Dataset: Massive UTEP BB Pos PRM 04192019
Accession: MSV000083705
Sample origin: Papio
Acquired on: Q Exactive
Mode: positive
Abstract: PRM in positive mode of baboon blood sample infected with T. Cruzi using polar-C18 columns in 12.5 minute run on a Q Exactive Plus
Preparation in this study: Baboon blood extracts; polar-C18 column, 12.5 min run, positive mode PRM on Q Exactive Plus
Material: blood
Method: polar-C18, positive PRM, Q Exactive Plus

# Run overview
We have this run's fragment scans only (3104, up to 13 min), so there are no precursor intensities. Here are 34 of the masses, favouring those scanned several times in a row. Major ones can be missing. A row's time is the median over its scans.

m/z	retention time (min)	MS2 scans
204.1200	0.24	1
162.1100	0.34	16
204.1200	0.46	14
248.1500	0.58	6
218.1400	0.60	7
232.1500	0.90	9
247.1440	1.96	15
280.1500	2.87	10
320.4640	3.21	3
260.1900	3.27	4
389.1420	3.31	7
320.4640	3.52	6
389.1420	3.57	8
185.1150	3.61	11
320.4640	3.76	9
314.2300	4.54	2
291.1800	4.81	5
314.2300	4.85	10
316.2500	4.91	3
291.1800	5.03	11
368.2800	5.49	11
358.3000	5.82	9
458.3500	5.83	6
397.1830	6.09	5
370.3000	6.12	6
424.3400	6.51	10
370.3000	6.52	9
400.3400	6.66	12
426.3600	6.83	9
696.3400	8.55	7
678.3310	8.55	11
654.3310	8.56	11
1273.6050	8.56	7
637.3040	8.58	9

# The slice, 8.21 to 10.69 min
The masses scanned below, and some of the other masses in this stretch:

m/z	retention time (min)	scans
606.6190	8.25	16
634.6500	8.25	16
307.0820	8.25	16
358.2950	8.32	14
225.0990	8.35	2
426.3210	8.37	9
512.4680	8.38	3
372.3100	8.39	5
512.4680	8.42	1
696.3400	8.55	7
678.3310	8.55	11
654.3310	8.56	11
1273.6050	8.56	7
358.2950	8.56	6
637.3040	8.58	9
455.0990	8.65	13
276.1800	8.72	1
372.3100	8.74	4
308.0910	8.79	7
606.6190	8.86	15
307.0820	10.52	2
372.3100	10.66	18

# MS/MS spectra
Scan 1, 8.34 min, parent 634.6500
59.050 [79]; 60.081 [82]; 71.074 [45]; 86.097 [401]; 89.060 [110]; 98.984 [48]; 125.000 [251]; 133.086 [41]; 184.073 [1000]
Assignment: By mass alone: 89.060 C4H9O2+, 86.097 C5H12N+, 60.081 C3H10N+, 59.050 C3H7O+. Formula: undetermined. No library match.

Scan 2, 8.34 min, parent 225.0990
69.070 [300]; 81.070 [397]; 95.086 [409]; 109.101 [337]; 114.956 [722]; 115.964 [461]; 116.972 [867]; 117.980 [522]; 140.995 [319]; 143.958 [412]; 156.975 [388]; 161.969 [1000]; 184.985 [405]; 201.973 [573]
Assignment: Likely inorganic or metal-containing ion. This scan alone may not settle the call.

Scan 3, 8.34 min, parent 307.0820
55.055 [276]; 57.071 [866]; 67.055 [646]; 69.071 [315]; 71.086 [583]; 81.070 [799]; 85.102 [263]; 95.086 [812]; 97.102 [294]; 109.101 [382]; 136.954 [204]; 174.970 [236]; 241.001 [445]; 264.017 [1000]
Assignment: Best ion formula, uncertain: C16H11N4O3+. The call may need more than this one scan.

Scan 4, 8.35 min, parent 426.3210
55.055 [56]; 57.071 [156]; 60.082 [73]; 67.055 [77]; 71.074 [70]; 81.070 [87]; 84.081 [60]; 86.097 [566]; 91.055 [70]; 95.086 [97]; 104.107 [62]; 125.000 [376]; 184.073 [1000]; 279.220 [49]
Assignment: By mass alone: 95.086 C7H11+, 86.097 C5H12N+, 81.070 C6H9+, 67.055 C5H7+, 57.071 C4H9+. Formula: undetermined. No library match.

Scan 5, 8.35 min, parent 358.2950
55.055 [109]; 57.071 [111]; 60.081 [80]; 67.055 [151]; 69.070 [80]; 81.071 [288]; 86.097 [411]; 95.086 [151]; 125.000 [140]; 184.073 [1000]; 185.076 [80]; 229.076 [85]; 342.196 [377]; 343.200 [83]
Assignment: By mass alone: 95.086 C7H11+, 86.097 C5H12N+, 81.071 C6H9+, 67.055 C5H7+, 57.071 C4H9+. Formula: undetermined. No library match.

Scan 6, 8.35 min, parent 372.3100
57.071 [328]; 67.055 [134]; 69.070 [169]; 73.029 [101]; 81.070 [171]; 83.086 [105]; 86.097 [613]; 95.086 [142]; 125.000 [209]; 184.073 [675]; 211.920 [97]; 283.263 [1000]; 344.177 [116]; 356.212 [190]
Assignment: By mass alone: 95.086 C7H11+, 86.097 C5H12N+, 81.070 C6H9+, 69.070 C5H9+, 57.071 C4H9+. Formula: undetermined. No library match.

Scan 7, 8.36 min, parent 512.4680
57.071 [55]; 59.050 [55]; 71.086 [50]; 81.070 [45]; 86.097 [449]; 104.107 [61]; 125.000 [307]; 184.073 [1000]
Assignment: By mass alone: 104.107 C5H14NO+, 86.097 C5H12N+, 71.086 C5H11+, 59.050 C3H7O+, 57.071 C4H9+. Formula: undetermined. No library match.

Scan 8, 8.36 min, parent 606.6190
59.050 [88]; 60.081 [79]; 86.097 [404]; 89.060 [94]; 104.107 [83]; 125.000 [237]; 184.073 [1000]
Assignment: By mass alone: 104.107 C5H14NO+, 89.060 C4H9O2+, 86.097 C5H12N+, 60.081 C3H10N+, 59.050 C3H7O+. Formula: undetermined. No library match.

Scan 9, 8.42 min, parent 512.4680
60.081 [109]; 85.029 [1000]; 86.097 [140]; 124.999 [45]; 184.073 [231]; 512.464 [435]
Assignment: Lipid: CAR 24:0 (C31H61NO4, [M+H]+).

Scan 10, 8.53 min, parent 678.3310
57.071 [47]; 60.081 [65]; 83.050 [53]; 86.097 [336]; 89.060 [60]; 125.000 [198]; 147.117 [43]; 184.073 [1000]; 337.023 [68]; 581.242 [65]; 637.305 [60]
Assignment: By mass alone: 89.060 C4H9O2+, 86.097 C5H12N+, 60.081 C3H10N+. Formula: undetermined. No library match.

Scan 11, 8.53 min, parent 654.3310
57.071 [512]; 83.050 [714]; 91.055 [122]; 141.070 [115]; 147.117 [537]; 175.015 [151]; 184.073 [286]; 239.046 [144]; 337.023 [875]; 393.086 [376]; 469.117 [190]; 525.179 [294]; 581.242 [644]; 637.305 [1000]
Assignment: Mass differences fit NH3 to 637.305. Best ion formula, uncertain: C33H54NO8P2+.

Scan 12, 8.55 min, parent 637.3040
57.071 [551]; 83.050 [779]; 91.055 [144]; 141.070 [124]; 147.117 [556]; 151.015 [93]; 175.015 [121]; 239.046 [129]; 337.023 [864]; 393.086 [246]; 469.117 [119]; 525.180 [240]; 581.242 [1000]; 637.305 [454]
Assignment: Mass differences fit C4H8 to 581.242. Best ion formula, uncertain: C33H51O8P2+.

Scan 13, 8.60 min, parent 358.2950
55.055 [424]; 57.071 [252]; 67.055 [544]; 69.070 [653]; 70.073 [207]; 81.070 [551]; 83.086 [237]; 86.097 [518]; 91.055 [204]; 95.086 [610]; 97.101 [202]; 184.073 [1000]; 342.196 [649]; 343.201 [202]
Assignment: By mass alone: 95.086 C7H11+, 86.097 C5H12N+, 81.070 C6H9+, 69.070 C5H9+, 67.055 C5H7+. Formula: undetermined. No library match.

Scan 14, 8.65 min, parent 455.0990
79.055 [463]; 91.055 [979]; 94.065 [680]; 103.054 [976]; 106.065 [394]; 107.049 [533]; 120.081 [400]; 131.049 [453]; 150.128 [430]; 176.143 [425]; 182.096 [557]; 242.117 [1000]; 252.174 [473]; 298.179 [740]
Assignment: By mass alone: 120.081 C8H10N+, 103.054 C8H7+, 94.065 C6H8N+, 91.055 C7H7+, 79.055 C6H7+. Commonly read as 120.081 (phenylalanine immonium), 91.055 (benzyl or tropylium), though other structures fit. Formula: undetermined. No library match.

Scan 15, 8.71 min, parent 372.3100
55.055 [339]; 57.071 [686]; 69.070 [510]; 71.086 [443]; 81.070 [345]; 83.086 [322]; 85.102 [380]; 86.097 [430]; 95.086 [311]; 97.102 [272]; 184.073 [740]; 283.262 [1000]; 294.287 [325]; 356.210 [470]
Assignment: By mass alone: 86.097 C5H12N+, 85.102 C6H13+, 71.086 C5H11+, 69.070 C5H9+, 57.071 C4H9+. Formula: undetermined. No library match.

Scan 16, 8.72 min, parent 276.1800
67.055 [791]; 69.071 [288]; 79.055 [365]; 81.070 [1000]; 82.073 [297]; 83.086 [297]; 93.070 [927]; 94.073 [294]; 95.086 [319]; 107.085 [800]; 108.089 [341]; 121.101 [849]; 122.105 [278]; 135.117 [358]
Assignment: Best ion formula, uncertain: C13H26NO5+.

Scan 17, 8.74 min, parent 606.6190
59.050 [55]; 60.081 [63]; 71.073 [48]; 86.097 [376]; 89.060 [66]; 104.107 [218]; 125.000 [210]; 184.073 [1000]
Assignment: By mass alone: 104.107 C5H14NO+, 89.060 C4H9O2+, 86.097 C5H12N+, 60.081 C3H10N+, 59.050 C3H7O+. Commonly read as 104.107 (choline), though other structures fit. Formula: undetermined. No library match.

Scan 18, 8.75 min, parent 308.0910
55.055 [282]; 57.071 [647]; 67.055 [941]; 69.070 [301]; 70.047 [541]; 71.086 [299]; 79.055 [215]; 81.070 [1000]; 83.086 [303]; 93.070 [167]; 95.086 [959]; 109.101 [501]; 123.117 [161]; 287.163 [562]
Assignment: Level 4: C18H14NO4+.

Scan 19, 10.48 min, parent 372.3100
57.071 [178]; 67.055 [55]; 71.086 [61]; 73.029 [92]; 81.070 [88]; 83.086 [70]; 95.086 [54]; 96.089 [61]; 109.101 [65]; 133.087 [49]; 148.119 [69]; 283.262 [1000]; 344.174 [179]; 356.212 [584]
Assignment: Best ion formula, uncertain: C21H42NO4+.

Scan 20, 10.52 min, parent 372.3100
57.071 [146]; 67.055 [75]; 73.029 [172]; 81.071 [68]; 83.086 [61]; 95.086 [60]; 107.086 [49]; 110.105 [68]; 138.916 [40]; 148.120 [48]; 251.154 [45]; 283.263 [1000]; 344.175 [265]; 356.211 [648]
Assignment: Best ion formula, uncertain: C21H42NO4+.

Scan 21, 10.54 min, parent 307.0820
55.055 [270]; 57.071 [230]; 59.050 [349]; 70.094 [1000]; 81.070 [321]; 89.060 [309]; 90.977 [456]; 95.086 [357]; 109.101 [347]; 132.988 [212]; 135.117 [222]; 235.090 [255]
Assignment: By mass alone: 95.086 C7H11+, 89.060 C4H9O2+, 81.070 C6H9+, 59.050 C3H7O+, 55.055 C4H7+. Commonly read as 89.060 (polyethylene glycol unit), though other structures fit. Formula: undetermined. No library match.

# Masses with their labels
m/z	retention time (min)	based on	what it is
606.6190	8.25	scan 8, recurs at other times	no label (perhaps background, or a peak's tail)
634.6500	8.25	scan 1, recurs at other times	no label (perhaps background, or a peak's tail)
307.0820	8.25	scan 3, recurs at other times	tentatively C16H11N4O3+ (perhaps background, or a peak's tail)
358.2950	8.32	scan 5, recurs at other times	no label (perhaps background, or a peak's tail)
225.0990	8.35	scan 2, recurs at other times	probably an inorganic or metal-containing ion (perhaps background, or a peak's tail)
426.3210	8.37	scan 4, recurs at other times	no label (perhaps background, or a peak's tail)
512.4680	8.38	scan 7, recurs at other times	no label (perhaps background, or a peak's tail)
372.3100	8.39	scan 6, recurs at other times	no label (perhaps background, or a peak's tail)
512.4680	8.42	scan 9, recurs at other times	CAR 24:0, C31H61NO4 [M+H]+ (perhaps background, or a peak's tail)
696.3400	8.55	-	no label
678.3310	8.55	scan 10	no label
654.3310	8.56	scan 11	tentatively C33H54NO8P2+
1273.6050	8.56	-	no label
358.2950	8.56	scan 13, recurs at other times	no label (perhaps background, or a peak's tail)
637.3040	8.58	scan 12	tentatively C33H51O8P2+
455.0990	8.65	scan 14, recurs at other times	no label (perhaps background, or a peak's tail)
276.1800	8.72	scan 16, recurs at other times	tentatively C13H26NO5+ (perhaps background, or a peak's tail)
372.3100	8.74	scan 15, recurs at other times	no label (perhaps background, or a peak's tail)
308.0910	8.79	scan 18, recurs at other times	C18H14NO4+ (perhaps background, or a peak's tail)
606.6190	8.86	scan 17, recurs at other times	no label (perhaps background, or a peak's tail)
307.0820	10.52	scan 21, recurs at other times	no label (perhaps background, or a peak's tail)
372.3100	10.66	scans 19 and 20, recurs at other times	tentatively C21H42NO4+ (perhaps background, or a peak's tail)